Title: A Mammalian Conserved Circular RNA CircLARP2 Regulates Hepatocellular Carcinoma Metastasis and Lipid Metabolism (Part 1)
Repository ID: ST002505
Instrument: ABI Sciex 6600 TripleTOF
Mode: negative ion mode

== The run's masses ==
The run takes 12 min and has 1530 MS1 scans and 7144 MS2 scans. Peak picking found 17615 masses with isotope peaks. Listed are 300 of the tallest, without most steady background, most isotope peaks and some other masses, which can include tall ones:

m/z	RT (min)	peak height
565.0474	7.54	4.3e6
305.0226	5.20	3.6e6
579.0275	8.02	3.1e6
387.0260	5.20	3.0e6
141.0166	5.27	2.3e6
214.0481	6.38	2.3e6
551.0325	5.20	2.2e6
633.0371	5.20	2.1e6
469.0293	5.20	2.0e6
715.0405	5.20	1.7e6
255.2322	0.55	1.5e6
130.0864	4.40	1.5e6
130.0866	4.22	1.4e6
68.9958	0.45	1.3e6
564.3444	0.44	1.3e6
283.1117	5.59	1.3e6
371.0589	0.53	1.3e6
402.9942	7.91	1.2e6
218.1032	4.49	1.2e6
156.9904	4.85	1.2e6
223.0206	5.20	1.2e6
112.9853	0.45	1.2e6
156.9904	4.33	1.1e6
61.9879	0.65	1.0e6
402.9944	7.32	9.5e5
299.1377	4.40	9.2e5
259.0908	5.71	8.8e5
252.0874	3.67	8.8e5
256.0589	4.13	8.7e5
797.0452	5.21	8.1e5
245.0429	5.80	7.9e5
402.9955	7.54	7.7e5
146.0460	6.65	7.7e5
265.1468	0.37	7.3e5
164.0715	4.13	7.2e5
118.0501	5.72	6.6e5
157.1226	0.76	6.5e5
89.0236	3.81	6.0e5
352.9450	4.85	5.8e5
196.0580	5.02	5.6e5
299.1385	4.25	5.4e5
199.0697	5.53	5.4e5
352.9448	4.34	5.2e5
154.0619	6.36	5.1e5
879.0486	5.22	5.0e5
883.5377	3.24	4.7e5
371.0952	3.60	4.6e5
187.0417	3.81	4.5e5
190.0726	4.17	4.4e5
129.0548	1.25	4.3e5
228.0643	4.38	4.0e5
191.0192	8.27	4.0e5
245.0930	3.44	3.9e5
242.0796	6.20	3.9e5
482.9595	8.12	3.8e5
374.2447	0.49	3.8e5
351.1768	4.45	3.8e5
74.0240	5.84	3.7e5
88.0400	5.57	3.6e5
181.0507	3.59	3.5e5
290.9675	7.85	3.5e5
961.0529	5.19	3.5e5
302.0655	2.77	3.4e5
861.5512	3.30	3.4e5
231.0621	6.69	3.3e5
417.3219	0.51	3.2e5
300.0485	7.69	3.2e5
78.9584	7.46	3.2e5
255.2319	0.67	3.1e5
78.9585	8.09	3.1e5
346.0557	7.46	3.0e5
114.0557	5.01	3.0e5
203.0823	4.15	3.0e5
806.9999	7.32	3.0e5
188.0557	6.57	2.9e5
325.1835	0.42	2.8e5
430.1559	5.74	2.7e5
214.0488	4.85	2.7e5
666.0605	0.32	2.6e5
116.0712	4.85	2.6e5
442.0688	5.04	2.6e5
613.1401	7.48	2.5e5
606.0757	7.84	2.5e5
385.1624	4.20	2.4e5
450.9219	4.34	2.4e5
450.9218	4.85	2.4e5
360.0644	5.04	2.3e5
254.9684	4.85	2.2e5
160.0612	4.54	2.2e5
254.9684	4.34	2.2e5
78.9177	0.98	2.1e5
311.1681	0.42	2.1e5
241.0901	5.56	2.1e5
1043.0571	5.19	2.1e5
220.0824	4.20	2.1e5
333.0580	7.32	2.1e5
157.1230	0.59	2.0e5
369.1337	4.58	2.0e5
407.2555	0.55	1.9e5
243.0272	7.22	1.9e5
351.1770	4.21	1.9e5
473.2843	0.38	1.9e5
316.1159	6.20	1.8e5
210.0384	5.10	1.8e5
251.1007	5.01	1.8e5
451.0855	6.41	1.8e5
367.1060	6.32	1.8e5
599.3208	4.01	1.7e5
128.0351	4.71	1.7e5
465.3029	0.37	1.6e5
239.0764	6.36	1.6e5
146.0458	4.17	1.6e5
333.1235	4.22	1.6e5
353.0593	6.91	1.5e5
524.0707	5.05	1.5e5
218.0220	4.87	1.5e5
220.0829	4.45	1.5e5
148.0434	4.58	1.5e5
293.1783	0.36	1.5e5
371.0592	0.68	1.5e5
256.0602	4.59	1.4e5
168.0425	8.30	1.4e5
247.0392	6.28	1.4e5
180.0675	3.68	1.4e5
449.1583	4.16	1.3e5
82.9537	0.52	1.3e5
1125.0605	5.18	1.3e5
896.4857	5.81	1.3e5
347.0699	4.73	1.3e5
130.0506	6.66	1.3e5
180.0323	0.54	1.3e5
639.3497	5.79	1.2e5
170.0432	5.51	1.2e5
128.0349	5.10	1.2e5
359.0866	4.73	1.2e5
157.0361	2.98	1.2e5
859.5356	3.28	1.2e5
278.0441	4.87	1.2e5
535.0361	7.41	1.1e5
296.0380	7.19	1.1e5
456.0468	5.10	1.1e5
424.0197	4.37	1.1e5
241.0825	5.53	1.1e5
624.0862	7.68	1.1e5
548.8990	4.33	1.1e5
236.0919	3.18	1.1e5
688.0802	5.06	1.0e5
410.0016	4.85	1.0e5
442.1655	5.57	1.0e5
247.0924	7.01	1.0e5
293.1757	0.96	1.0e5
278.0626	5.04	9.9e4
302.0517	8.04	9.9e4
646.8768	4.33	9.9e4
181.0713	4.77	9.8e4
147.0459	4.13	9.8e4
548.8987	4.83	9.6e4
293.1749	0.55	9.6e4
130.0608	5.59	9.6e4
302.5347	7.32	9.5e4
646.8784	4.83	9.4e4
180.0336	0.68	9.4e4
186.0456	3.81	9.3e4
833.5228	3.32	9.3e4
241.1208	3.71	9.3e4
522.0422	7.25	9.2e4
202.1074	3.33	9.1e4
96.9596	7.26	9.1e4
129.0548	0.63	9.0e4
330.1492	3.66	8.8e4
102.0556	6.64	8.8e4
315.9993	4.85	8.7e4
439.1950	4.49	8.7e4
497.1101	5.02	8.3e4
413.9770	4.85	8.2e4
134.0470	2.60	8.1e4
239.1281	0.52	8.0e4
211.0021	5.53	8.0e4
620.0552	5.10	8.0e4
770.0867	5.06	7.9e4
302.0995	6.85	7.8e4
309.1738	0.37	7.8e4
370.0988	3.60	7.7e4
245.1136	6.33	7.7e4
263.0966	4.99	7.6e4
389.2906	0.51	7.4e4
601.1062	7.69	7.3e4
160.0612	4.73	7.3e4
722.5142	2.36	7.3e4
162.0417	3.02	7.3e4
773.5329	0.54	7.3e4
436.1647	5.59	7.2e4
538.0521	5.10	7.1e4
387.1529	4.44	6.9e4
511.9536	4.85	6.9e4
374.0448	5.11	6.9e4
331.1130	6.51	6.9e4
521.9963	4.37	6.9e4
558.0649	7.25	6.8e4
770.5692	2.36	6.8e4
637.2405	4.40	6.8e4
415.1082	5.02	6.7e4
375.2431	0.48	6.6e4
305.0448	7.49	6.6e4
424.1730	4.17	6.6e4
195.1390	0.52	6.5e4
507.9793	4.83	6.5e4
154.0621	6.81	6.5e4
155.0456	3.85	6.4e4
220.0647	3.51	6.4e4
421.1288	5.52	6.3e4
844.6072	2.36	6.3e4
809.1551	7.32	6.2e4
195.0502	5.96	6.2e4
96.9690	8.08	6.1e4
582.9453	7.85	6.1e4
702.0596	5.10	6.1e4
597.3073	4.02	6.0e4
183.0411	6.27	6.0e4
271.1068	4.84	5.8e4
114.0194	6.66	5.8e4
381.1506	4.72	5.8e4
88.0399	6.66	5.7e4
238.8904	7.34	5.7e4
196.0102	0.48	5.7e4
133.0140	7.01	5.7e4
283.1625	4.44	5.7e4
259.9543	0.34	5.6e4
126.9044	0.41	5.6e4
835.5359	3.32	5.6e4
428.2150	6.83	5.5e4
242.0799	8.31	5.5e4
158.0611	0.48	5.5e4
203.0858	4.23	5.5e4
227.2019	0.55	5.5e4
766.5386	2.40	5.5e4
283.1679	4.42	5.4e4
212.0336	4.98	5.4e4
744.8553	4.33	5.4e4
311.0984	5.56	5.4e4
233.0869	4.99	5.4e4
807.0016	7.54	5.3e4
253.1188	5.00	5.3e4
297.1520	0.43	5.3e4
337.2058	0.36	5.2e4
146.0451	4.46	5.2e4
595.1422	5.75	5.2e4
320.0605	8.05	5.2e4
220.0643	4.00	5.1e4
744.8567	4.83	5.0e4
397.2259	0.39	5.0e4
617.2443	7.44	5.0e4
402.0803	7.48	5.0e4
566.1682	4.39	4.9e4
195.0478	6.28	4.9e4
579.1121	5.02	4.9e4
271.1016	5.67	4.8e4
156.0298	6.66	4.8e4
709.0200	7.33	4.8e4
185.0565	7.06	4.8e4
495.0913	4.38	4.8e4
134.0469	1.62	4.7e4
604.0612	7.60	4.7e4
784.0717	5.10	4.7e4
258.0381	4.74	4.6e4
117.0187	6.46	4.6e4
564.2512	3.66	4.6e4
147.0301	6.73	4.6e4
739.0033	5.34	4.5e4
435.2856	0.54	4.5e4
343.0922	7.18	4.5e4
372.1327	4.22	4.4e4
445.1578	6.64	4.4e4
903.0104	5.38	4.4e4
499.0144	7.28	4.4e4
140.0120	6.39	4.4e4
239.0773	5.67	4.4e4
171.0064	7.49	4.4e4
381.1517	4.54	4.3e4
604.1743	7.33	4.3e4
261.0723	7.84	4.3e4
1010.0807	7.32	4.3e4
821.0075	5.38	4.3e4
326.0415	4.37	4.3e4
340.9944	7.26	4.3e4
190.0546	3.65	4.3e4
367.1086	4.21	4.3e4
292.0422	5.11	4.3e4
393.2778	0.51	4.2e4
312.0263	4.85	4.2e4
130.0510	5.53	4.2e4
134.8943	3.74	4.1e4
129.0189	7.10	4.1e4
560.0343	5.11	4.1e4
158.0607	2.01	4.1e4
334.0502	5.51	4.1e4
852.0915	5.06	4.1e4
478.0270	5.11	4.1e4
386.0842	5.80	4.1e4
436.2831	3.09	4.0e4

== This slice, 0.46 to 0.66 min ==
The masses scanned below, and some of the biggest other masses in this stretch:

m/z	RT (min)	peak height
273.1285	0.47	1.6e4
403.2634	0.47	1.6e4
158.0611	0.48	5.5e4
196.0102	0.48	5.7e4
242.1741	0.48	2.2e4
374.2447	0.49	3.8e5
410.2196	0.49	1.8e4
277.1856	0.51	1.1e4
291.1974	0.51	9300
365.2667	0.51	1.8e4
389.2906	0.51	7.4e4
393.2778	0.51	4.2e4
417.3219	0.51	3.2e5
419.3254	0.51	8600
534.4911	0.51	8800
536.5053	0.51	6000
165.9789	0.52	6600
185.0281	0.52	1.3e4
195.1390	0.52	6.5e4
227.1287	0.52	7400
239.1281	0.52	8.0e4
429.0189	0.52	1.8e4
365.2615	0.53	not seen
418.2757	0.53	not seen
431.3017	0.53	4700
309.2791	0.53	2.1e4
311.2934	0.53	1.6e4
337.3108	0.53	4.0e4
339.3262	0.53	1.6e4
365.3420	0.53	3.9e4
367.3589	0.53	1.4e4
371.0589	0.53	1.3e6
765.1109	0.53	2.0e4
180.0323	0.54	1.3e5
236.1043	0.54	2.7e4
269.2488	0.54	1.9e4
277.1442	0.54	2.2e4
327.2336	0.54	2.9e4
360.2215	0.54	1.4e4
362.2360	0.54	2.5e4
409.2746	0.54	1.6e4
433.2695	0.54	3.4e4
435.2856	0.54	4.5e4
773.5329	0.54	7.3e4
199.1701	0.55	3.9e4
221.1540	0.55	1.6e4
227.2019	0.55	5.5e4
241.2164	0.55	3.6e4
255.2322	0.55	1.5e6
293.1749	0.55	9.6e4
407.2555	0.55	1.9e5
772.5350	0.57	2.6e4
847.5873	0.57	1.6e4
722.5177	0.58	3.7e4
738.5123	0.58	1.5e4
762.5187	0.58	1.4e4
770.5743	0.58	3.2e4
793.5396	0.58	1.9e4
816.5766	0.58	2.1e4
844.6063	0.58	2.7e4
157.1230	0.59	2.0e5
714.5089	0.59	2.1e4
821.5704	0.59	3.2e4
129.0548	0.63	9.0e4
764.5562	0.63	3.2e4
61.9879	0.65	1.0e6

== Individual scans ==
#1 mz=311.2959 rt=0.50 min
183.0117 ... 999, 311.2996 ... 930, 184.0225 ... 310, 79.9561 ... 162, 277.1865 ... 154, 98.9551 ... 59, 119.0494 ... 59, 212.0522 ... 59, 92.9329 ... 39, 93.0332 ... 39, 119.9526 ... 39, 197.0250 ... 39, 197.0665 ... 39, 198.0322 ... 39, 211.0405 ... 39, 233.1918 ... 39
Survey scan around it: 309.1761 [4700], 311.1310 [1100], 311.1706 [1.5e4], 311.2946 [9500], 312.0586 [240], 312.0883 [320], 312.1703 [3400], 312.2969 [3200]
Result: Best ion formula, uncertain: C20H39O2-. The spectrum may be mixed.

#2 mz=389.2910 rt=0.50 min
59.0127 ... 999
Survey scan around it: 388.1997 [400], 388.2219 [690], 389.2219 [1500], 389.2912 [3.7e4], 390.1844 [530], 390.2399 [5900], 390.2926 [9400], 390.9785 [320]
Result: Best ion formula, uncertain: C21H41O6-. This scan alone may not settle the call.
Peak assignments: 59.0127 C2H3O2-

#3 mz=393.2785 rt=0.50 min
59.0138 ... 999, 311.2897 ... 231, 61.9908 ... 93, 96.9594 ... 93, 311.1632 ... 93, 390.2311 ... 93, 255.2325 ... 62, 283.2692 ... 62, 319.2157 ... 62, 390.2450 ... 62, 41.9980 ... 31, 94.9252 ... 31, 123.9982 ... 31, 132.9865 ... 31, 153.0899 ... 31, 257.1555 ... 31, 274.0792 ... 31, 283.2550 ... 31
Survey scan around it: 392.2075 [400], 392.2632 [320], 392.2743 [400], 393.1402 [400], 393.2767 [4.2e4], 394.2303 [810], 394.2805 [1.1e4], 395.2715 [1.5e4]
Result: Low-mass fragments fit 59.0138 C2H3O2-. Formula candidates: C21H42ClO4- 0.15; C27H37O2- 0.09.

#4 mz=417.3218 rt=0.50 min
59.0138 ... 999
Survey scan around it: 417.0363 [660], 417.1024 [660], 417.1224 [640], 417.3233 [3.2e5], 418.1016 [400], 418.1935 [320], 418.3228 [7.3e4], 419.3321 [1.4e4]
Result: Composition C23H45O6-; not identified further. This scan alone may not settle the call.
Peak assignments: 59.0138 C2H3O2-

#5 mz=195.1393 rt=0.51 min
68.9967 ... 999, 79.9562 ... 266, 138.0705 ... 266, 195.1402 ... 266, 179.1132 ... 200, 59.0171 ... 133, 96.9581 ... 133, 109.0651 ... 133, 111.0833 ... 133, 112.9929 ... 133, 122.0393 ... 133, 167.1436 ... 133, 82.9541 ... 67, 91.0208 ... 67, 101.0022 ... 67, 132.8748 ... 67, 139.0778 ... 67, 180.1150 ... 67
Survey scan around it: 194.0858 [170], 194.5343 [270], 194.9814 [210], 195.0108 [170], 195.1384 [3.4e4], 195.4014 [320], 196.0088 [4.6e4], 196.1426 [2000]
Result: Ion C12H19O2-, likely [M-H]- of C12H20O2; structure open. Some main peaks are unassigned, so the spectrum may be mixed.

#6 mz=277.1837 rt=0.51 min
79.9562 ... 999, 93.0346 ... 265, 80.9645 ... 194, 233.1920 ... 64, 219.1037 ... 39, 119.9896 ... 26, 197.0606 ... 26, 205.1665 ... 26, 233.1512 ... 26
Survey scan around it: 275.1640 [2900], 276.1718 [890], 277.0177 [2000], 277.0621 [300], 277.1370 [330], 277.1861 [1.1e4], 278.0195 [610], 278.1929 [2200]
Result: Formula candidates: C14H29O3S- 0.23.

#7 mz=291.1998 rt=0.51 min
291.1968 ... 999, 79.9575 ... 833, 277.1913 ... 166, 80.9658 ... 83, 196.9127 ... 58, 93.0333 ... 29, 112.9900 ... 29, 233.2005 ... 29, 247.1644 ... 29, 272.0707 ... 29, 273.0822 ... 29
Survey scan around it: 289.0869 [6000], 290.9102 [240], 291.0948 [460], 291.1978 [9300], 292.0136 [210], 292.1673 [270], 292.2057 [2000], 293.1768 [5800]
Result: Formula candidates: C15H31O3S- 0.18.

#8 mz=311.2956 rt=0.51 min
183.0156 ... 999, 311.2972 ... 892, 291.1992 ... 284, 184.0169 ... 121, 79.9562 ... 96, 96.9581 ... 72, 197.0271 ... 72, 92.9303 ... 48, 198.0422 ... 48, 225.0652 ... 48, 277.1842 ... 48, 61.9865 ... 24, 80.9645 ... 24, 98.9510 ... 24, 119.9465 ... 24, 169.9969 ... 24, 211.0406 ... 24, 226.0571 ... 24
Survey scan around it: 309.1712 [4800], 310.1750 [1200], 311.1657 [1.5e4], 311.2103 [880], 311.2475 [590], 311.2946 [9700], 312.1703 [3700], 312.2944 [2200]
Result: Best ion formula, uncertain: C20H39O2-. The spectrum may be mixed.

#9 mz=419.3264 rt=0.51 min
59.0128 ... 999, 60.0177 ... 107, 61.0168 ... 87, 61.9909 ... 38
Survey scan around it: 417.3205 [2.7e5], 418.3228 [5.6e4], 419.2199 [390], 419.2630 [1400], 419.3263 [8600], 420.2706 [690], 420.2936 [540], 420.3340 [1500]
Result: Best ion formula, uncertain: C23H45O6-. The selected precursor is its M+2 isotope peak.

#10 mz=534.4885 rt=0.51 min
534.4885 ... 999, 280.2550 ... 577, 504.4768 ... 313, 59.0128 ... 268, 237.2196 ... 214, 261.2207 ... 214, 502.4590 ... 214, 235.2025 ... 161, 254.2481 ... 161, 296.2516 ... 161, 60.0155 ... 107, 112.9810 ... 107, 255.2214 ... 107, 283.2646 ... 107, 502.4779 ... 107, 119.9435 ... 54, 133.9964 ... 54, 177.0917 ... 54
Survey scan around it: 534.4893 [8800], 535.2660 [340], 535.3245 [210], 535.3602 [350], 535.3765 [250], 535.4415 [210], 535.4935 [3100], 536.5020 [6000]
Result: Composition C34H64NO3-; not identified further.

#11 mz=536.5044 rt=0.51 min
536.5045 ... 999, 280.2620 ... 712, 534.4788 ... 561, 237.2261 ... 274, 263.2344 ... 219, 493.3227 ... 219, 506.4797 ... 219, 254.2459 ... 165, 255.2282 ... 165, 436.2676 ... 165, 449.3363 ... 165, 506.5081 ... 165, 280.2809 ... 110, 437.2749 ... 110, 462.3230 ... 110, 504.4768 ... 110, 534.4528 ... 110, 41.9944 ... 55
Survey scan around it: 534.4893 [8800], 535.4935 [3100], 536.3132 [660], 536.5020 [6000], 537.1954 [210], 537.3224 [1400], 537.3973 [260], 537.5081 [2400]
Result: Composition C34H66NO3-; not identified further. Some main peaks are unassigned, so the spectrum may be mixed.

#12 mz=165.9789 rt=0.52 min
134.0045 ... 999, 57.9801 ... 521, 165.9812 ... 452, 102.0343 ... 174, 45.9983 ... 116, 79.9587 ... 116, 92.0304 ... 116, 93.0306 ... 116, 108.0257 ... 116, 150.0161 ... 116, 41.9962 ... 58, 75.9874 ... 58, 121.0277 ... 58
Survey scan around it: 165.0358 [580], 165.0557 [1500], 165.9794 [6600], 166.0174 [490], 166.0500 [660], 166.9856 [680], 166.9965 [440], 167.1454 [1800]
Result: Best ion formula, uncertain: C7H4NS2-. This scan alone may not settle the call. Some main peaks are unassigned, so the spectrum may be mixed.

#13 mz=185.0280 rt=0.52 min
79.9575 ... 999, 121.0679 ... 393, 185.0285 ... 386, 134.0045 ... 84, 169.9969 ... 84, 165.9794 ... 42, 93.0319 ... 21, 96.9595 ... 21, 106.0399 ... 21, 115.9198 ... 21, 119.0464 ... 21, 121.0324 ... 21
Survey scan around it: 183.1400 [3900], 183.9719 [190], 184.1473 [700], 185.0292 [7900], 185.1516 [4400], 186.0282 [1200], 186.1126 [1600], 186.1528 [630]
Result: Ion C8H9O3S-, likely [M-H]- of C8H10O3S; structure open.
Ranked candidates for C8H10O3S [M-H]-: 2-ethylbenzenesulfonic acid, CCc1ccccc1S(=O)(=O)O (0.38); 4-ethylphenylsulfonic acid, CCc1ccc(S(=O)(=O)O)cc1 (0.13); not listed (0.49)

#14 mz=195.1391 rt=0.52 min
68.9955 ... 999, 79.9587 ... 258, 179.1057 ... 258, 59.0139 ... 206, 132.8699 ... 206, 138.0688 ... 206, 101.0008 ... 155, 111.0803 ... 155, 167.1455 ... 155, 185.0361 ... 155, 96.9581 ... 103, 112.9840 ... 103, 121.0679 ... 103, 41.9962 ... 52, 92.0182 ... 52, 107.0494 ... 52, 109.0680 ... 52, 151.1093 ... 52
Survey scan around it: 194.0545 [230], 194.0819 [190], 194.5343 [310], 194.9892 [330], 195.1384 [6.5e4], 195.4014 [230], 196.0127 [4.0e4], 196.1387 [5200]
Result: Ion C12H19O2-, likely [M-H]- of C12H20O2; structure open. Some main peaks are unassigned, so the spectrum may be mixed.

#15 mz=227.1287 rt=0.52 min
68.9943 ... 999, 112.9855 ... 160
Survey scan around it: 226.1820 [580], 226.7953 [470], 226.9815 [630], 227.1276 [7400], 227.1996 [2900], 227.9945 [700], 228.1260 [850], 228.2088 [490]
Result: Best ion formula, uncertain: C12H19O4-. Some main peaks are unassigned, so the spectrum may be mixed.

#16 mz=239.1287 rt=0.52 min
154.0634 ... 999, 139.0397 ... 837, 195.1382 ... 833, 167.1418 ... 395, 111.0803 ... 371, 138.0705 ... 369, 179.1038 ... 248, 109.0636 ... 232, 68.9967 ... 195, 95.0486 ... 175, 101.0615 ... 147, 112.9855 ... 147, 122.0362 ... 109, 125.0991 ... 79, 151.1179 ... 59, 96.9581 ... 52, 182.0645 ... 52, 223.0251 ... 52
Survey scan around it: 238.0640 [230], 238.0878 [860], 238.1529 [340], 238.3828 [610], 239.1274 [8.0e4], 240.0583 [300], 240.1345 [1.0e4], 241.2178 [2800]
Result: Composition C13H19O4-; not identified further.
Peak assignments: 101.0615 C5H9O2- loss of C8H10O2; 111.0803 C7H11O- loss of C6H8O3; 122.0362 C7H6O2-•; 139.0397 C7H7O3- loss of C6H12O; 154.0634 C8H10O3-•; 195.1382 C12H19O2- loss of CO2

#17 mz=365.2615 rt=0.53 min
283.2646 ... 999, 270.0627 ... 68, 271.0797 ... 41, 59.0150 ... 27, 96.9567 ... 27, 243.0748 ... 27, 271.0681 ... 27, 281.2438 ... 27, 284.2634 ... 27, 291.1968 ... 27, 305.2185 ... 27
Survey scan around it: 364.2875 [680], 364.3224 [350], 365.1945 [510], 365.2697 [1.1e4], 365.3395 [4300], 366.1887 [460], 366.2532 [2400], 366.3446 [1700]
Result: Formula candidates: C22H38O2P- 0.10.

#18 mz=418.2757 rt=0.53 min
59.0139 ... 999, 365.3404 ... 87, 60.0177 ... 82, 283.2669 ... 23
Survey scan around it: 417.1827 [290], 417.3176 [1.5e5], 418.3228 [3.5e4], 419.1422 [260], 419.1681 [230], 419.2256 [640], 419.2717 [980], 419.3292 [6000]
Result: Best ion formula, uncertain: C28H36NO2-.
Peak assignments: 59.0139 C2H3O2-

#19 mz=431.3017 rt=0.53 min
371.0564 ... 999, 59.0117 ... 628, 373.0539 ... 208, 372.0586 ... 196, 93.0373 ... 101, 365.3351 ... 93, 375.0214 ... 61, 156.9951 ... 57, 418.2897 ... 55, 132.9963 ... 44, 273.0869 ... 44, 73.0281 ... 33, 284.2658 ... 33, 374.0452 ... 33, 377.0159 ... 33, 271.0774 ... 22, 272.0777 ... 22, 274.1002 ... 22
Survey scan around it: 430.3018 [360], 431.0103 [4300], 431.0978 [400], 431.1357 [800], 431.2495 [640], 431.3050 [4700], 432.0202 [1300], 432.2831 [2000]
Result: Best ion formula, uncertain: C23H43O7-. Some main peaks are unassigned, so the spectrum may be mixed. The spectrum may be mixed.

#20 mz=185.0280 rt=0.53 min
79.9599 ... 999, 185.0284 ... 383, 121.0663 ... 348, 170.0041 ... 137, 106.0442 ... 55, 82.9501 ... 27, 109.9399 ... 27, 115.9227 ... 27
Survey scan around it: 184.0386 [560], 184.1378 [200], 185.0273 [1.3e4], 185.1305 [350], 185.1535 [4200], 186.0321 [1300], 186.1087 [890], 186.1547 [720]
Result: Ion C8H9O3S-, likely [M-H]- of C8H10O3S; structure open. Some main peaks are unassigned, so the spectrum may be mixed.

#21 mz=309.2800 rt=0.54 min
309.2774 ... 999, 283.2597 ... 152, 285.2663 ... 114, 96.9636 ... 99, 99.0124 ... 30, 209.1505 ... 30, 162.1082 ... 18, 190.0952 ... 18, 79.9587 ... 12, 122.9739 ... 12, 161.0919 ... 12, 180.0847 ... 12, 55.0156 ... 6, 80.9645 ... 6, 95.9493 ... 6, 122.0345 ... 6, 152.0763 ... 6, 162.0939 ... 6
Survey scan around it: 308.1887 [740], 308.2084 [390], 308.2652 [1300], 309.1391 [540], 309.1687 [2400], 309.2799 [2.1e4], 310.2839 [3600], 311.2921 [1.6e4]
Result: Best ion formula, uncertain: C20H37O2-.

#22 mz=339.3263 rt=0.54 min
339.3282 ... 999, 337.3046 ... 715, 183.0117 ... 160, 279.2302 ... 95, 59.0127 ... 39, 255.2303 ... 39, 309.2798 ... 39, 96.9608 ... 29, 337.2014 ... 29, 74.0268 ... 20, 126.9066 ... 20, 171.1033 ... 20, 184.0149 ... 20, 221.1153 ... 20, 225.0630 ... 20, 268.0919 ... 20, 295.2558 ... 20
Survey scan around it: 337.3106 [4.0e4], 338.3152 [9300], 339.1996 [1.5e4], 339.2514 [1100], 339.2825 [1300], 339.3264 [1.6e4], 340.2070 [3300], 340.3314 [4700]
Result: Ion C22H43O2-, likely [M-H]- of C22H44O2; structure open. The spectrum may be mixed.

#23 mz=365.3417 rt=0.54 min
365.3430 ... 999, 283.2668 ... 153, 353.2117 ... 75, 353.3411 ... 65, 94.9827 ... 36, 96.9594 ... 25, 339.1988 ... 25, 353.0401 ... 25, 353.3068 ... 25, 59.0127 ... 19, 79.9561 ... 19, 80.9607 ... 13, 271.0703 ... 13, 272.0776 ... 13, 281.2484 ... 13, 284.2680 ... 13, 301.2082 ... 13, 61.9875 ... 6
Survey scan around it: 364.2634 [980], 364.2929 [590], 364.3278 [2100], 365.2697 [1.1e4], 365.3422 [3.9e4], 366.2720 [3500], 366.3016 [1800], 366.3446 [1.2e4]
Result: Best ion formula, uncertain: C24H45O2-.

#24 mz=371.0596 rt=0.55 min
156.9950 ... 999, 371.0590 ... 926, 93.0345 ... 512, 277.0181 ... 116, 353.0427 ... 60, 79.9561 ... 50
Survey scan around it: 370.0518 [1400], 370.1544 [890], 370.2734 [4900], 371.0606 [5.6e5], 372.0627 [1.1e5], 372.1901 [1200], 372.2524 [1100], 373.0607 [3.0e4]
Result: Composition C19H15O6S-; not identified further.

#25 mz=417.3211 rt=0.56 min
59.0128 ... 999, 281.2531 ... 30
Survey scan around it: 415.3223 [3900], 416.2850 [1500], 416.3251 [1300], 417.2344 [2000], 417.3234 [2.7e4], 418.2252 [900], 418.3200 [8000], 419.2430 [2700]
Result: Composition C23H45O6-; not identified further. This scan alone may not settle the call.
Peak assignments: 59.0128 C2H3O2-

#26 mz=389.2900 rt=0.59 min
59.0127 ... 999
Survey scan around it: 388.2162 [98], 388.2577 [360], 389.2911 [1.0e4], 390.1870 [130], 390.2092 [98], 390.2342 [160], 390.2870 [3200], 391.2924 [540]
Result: Best ion formula, uncertain: C21H41O6-. This scan alone may not settle the call.
Peak assignments: 59.0127 C2H3O2-

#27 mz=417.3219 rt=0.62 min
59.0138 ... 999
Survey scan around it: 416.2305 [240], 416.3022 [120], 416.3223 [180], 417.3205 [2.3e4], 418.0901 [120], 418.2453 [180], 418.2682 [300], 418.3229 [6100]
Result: Best ion formula, uncertain: C23H45O6-.
Peak assignments: 59.0138 C2H3O2-

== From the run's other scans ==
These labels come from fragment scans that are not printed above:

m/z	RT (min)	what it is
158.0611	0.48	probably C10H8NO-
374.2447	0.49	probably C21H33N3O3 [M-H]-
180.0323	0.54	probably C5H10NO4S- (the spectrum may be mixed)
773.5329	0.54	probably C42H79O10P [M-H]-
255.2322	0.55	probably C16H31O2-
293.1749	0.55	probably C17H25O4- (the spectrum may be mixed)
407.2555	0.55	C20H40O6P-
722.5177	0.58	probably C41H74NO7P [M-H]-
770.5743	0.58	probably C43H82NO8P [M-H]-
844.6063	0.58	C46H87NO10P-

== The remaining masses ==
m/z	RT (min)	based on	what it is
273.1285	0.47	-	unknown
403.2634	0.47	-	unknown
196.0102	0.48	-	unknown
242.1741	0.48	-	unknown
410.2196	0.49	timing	probably [M+Cl]- of the molecule that gives 374.2447 (C21H33N3O3)
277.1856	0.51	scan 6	unknown
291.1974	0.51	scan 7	unknown
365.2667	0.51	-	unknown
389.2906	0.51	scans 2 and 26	tentatively C21H41O6-
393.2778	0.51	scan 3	unknown
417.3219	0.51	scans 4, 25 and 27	probably C23H45O6-
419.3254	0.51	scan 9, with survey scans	probably an isotope peak of 417.3219
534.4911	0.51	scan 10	probably C34H64NO3-
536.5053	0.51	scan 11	probably C34H66NO3- (the spectrum may be mixed)
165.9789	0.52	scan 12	tentatively C7H4NS2- (the spectrum may be mixed)
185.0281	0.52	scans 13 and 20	probably C8H10O3S [M-H]-
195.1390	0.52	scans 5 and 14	probably C12H20O2 [M-H]- (the spectrum may be mixed)
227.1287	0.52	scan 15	tentatively C12H19O4- (the spectrum may be mixed)
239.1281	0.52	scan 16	C13H19O4-
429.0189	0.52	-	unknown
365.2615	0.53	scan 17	unknown
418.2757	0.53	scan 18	tentatively C28H36NO2- (not in the survey scan, so doubtful)
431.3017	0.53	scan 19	tentatively C23H43O7- (the spectrum may be mixed)
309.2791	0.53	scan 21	tentatively C20H37O2-
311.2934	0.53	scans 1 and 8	tentatively C20H39O2- (the spectrum may be mixed)
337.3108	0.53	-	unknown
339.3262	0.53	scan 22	probably C22H44O2 [M-H]- (the spectrum may be mixed)
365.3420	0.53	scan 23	tentatively C24H45O2-
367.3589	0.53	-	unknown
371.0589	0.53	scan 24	probably C19H15O6S-
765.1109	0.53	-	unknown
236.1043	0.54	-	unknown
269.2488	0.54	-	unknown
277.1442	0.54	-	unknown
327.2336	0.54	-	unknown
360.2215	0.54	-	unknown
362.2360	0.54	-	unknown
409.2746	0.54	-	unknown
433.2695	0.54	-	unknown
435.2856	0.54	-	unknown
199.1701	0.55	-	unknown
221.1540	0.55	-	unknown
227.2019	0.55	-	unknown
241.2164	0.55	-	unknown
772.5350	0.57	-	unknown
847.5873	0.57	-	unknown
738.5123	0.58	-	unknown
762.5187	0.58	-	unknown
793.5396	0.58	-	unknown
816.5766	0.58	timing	probably [M+HCOO]- of the molecule that gives 770.5743 (C43H82NO8P)
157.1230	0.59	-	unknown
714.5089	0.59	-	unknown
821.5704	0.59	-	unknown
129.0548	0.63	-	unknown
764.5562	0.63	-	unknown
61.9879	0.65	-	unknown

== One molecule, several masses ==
- At 0.49 min, 2 masses probably come from one molecule, C21H33N3O3: 374.2447 [M-H]- and 410.2196 [M+Cl]-.
- At 0.58 min, 2 masses probably come from one molecule, C43H82NO8P: 770.5743 [M-H]- and 816.5766 [M+HCOO]-.